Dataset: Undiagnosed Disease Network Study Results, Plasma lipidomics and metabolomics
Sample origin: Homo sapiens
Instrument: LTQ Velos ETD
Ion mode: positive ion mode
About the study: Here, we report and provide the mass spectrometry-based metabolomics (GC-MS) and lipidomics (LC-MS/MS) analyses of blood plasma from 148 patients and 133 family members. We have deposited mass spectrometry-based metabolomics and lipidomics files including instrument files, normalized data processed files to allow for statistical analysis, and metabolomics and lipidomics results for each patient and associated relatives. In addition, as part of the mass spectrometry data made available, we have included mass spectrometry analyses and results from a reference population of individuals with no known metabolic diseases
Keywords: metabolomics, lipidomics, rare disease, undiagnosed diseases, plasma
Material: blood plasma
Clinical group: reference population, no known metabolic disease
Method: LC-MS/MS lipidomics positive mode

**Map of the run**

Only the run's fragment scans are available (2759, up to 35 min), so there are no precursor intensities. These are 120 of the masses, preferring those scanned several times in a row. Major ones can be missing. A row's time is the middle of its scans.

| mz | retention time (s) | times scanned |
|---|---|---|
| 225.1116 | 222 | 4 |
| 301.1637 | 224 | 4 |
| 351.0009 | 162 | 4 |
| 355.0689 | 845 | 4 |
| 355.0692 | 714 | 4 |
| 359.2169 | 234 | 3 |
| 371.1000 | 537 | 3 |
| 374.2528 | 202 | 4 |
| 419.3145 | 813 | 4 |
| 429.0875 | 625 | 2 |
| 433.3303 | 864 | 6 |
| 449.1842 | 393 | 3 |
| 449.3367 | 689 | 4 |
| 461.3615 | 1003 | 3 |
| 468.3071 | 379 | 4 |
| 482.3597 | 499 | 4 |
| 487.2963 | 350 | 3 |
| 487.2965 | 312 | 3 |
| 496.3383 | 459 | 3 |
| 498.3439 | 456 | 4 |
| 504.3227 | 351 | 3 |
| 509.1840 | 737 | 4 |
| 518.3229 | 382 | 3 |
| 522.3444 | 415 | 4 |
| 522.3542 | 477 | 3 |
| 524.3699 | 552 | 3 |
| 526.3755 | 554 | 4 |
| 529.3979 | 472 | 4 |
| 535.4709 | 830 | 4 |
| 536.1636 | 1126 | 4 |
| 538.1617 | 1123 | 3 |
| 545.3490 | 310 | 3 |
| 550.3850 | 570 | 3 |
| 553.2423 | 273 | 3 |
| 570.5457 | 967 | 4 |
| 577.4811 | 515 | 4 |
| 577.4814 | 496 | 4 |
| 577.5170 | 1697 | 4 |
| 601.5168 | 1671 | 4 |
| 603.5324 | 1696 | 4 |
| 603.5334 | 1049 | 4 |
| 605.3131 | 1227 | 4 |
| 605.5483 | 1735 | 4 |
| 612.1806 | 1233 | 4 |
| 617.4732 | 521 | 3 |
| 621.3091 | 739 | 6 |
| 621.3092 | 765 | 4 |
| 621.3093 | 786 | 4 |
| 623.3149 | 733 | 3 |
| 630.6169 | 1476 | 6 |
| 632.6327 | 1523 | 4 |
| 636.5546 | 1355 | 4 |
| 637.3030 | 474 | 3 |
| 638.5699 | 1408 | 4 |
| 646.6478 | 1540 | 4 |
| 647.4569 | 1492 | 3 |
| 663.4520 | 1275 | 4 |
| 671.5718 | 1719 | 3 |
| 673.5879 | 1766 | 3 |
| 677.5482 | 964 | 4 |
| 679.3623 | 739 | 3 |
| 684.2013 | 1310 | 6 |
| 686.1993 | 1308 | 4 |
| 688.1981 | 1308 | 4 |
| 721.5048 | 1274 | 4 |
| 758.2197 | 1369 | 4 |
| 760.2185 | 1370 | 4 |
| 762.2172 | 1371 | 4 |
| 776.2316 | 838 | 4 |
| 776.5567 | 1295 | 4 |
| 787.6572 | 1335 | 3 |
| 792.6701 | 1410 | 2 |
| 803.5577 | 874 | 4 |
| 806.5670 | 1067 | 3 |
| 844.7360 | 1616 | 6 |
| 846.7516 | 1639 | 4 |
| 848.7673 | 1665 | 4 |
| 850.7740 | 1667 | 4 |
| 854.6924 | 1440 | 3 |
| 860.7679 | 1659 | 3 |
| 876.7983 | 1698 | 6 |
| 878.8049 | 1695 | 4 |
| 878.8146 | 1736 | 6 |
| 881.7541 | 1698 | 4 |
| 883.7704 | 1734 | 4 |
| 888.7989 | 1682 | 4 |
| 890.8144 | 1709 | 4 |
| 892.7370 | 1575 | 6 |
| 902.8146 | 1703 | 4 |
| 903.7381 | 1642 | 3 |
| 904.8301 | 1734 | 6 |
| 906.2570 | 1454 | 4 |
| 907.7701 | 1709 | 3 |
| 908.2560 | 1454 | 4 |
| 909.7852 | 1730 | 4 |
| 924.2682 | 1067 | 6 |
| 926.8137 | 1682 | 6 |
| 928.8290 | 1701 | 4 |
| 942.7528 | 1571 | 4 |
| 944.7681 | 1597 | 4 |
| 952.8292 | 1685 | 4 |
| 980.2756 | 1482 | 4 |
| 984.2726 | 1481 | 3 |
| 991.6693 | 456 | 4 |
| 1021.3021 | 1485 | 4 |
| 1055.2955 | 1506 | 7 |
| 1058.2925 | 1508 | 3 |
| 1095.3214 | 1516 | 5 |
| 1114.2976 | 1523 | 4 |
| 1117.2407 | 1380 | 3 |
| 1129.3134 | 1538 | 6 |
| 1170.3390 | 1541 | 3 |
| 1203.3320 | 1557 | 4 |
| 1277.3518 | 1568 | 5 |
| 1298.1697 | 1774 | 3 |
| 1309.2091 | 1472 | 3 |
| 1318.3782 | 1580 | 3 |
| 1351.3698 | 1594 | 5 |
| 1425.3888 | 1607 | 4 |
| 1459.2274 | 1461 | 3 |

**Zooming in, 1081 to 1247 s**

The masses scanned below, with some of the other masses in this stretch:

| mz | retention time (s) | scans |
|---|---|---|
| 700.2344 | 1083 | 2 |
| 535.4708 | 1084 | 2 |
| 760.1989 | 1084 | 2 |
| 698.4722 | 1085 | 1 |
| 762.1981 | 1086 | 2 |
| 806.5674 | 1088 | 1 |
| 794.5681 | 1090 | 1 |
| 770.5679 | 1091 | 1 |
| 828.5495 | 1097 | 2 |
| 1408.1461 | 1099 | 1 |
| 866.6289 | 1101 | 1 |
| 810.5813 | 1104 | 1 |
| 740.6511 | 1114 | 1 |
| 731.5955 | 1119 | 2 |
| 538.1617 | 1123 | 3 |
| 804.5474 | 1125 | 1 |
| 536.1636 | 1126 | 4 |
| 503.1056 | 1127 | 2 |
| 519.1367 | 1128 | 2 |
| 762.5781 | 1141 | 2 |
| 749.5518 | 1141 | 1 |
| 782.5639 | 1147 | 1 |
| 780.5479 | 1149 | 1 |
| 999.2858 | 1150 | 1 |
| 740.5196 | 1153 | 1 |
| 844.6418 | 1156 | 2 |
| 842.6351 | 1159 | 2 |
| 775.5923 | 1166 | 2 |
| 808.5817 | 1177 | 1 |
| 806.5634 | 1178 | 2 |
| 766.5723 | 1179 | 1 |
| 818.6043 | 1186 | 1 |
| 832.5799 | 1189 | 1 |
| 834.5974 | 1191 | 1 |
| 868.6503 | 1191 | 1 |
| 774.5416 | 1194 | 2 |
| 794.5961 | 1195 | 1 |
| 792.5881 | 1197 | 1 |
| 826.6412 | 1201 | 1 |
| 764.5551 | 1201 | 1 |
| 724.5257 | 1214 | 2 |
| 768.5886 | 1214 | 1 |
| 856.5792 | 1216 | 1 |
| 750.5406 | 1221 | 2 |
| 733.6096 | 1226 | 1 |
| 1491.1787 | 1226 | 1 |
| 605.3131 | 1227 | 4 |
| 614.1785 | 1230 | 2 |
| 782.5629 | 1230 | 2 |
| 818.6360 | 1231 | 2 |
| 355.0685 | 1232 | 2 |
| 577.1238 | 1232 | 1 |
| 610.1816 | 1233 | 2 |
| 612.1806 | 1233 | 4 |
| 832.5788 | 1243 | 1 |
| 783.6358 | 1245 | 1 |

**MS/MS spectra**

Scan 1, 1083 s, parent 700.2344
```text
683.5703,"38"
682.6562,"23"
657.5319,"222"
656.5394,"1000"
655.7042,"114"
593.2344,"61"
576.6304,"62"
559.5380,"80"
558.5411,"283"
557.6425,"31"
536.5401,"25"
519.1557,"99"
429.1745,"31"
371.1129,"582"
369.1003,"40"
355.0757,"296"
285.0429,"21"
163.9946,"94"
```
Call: Reads as siloxane background ion. A better scan would help confirm this.

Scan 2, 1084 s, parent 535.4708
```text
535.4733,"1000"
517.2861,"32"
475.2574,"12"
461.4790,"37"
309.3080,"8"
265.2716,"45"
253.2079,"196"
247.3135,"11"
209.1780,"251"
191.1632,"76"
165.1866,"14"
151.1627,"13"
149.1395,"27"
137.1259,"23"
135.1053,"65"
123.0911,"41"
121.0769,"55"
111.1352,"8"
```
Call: The ion is C34H63O4+. A better scan would help confirm this.

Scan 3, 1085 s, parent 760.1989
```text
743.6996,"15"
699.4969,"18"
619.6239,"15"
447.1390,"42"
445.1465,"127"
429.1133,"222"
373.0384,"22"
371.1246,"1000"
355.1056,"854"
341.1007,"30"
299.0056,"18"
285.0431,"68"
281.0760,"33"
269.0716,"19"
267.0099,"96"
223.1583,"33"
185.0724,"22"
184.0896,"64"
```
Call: Reads as siloxane background ion. A better scan would help confirm this.

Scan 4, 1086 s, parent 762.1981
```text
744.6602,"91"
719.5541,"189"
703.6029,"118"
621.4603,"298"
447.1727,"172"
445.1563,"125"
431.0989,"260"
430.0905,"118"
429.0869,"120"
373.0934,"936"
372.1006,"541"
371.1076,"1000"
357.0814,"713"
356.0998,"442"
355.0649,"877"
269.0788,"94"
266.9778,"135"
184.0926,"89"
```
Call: Reads as siloxane background ion. A better scan would help confirm this.

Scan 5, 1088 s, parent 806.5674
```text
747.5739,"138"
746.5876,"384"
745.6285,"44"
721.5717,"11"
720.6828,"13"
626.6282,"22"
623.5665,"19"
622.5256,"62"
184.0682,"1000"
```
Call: The ion is C46H81NO8P+. A better scan would help confirm this. Much of the strong signal is not assigned to this ion.

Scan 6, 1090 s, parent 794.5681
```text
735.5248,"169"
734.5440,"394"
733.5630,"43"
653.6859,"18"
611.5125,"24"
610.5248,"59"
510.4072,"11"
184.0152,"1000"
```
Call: Best ion formula, uncertain: C45H81NO8P+.
Peaks:
  184.0152 C7H7NO3P+
  734.5440 C43H77NO6P+ loss of C2H4O2

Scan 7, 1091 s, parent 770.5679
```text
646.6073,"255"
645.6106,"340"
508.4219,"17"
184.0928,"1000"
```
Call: Best ion formula, uncertain: C43H81NO8P+.

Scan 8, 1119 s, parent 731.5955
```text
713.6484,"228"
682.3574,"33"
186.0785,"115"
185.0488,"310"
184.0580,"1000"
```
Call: Best ion formula, uncertain: C41H82N2O6P+. The selected precursor is its M+2 isotope peak.

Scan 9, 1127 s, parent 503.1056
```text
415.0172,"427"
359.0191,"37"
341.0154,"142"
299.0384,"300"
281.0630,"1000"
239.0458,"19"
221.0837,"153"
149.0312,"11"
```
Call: Reads as siloxane background ion. A better scan would help confirm this.

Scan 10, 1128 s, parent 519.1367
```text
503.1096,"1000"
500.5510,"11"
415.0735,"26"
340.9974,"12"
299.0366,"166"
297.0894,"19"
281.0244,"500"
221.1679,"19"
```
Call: Reads as siloxane background ion. A better scan would help confirm this.

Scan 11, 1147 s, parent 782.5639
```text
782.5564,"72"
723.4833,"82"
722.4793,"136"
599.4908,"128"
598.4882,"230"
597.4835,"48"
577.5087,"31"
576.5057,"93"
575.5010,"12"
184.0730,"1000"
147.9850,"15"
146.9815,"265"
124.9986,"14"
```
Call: Best ion formula, uncertain: C44H81NO8P+.
Peaks:
  184.0730 C5H15NO4P+
  597.4835 C32H70O7P+
  599.4908 C38H65NO4+•

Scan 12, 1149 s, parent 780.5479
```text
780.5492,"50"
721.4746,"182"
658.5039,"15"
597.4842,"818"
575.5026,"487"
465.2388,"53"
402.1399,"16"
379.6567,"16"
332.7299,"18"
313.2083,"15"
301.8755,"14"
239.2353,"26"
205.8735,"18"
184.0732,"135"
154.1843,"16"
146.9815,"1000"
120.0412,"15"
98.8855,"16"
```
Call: Ion C42H80NNaO8P+, likely [M+Na]+ of C42H80NO8P; structure open.
Peaks:
  146.9815 C2H5NaO4P+
  465.2388 C23H39NaO6P+
  575.5026 C37H67O4+
  721.4746 C39H71NaO8P+ loss of C3H9N
  780.5492 C42H80NNaO8P+ precursor

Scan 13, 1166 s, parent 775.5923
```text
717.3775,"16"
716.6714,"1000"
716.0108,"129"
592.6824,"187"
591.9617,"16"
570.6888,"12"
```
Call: Best ion formula, uncertain: C42H84N2O8P+. A better scan would help confirm this. Much of the strong signal is not assigned to this ion.

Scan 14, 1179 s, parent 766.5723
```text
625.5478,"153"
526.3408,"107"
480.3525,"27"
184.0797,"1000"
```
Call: Best ion formula, uncertain: C44H81NO7P+. A better scan would help confirm this. Much of the strong signal is not assigned to this ion.

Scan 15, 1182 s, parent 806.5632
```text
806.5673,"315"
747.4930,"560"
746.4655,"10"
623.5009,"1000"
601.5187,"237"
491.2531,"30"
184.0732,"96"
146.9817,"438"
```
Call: Probably PC 36:3, C44H82NO8P, as [M+Na]+.
Peaks:
  146.9817 C2H5NaO4P+
  601.5187 C39H69O4+
  747.4930 C41H73NaO8P+ loss of C3H9N
  806.5673 C44H82NNaO8P+ precursor

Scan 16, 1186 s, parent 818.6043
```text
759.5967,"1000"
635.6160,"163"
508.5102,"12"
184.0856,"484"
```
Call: Best ion formula, uncertain: C48H85NO7P+. A better scan would help confirm this.

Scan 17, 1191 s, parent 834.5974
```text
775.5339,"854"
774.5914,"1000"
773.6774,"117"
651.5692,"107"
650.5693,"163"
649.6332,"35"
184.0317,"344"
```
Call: Ion C48H85NO8P+, likely [M+H]+ of C48H84NO8P; structure open. A better scan would help confirm this.
Peaks:
  650.5693 C40H76NO5+
  774.5914 C47H83O6P+•

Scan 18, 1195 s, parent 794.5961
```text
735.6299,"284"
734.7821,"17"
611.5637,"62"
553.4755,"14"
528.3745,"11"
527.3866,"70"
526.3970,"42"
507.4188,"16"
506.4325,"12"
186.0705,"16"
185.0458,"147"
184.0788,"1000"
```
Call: Best ion formula, uncertain: C46H83NO7P+. The selected precursor is its M+2 isotope peak.

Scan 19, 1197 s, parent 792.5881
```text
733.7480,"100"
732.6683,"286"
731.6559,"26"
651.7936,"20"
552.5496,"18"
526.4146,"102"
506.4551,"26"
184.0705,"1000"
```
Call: Best ion formula, uncertain: C46H83NO7P+.

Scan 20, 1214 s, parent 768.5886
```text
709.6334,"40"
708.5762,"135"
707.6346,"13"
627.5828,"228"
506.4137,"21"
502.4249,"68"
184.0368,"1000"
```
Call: Best ion formula, uncertain: C44H83NO7P+. A better scan would help confirm this.
Peaks:
  184.0368 C4H11NO5P+
  502.4249 C32H56NO3+
  627.5828 C39H80O3P+

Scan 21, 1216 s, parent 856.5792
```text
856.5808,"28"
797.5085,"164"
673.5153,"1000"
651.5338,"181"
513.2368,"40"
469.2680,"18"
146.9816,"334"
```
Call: A weak lead: PC 40:6, C48H84NO8P, [M+Na]+.
Peaks:
  146.9816 C2H5NaO4P+
  513.2368 C27H39NaO6P+
  797.5085 C45H75NaO8P+ loss of C3H9N
  856.5808 C48H84NNaO8P+ precursor

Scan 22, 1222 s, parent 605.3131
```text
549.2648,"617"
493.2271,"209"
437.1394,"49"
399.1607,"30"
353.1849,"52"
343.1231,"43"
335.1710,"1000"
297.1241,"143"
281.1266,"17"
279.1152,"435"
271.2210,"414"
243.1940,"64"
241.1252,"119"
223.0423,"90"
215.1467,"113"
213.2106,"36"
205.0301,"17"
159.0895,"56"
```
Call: The ion is C33H51O6P2+. A better scan would help confirm this.

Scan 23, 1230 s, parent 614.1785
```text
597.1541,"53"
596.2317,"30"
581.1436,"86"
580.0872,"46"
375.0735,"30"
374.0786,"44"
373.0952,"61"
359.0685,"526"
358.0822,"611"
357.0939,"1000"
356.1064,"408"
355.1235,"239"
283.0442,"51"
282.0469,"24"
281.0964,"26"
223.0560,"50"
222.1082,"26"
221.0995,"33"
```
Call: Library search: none. Formula candidates: C29H32N3O10S+, score 0.28.

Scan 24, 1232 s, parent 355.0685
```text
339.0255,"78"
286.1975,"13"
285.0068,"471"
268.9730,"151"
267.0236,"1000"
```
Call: Reads as siloxane background ion. A better scan would help confirm this.

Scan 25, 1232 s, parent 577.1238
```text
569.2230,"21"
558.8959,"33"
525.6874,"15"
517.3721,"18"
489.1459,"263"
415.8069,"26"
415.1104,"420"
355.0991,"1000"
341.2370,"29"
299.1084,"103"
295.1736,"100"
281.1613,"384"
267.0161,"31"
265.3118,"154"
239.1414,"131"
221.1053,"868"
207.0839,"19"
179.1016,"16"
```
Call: Reads as siloxane background ion. A better scan would help confirm this.

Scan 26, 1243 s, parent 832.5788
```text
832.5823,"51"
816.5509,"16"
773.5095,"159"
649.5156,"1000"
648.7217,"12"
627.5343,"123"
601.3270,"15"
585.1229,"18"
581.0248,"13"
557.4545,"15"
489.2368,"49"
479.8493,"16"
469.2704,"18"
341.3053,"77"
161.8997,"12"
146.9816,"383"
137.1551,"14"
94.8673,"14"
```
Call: A weak lead: PC 38:4, C46H84NO8P, [M+Na]+.
Peaks:
  146.9816 C2H5NaO4P+
  341.3053 C21H41O3+
  489.2368 C25H39NaO6P+
  627.5343 C41H71O4+
  773.5095 C43H75NaO8P+ loss of C3H9N
  832.5823 C46H84NNaO8P+ precursor

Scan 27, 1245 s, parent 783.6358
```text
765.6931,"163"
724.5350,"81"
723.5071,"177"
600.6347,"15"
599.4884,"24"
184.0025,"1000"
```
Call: Best ion formula, uncertain: C45H88N2O6P+. A better scan would help confirm this.

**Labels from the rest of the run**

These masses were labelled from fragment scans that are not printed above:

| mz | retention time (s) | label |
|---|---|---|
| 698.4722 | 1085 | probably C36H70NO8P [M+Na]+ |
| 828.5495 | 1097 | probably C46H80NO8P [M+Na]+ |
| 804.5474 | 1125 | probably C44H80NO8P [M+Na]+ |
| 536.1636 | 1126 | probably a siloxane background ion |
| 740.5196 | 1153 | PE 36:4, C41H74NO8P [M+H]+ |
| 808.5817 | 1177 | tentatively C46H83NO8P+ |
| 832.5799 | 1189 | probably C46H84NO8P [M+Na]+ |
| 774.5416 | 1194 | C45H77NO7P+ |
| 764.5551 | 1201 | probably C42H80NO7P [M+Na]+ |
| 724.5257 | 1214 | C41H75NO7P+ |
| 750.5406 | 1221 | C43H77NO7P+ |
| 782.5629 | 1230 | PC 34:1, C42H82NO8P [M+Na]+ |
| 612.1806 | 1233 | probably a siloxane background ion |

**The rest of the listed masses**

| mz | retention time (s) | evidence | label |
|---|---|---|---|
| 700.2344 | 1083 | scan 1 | probably a siloxane background ion |
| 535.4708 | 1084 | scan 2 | probably C34H63O4+ |
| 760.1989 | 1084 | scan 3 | probably a siloxane background ion |
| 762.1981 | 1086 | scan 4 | probably a siloxane background ion |
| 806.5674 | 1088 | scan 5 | probably C46H81NO8P+ (the spectrum may be mixed) |
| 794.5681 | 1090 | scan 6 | tentatively C45H81NO8P+ |
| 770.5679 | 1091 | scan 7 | tentatively C43H81NO8P+ |
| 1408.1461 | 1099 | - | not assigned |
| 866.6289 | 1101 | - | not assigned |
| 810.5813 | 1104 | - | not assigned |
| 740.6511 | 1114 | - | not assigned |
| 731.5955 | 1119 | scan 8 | perhaps an isotope peak of C41H82N2O6P+ |
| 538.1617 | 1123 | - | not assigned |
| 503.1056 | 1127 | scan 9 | probably a siloxane background ion |
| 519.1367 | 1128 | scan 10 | probably a siloxane background ion |
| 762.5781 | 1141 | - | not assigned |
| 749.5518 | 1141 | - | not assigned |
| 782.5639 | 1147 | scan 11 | tentatively C44H81NO8P+ |
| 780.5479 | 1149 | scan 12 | probably C42H80NO8P [M+Na]+ |
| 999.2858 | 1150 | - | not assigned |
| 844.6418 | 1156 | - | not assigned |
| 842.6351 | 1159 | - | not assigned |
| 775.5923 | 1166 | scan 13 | tentatively C42H84N2O8P+ (the spectrum may be mixed) |
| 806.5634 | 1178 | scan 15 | likely PC 36:3, C44H82NO8P [M+Na]+ |
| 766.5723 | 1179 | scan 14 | tentatively C44H81NO7P+ (the spectrum may be mixed) |
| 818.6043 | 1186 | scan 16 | tentatively C48H85NO7P+ |
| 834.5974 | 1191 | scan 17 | probably C48H84NO8P [M+H]+ |
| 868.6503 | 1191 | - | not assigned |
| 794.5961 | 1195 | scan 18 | perhaps an isotope peak of C46H83NO7P+ |
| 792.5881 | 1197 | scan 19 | tentatively C46H83NO7P+ |
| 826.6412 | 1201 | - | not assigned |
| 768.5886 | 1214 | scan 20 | tentatively C44H83NO7P+ |
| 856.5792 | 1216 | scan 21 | tentatively PC 40:6, C48H84NO8P [M+Na]+ |
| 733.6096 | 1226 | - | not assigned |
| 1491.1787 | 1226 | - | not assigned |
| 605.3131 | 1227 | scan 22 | probably C33H51O6P2+ |
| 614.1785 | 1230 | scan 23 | not assigned |
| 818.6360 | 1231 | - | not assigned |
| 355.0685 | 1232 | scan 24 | probably a siloxane background ion |
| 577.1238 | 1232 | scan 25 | probably a siloxane background ion |
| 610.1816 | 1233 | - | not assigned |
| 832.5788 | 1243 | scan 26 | tentatively PC 38:4, C46H84NO8P [M+Na]+ |
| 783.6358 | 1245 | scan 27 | tentatively C45H88N2O6P+ |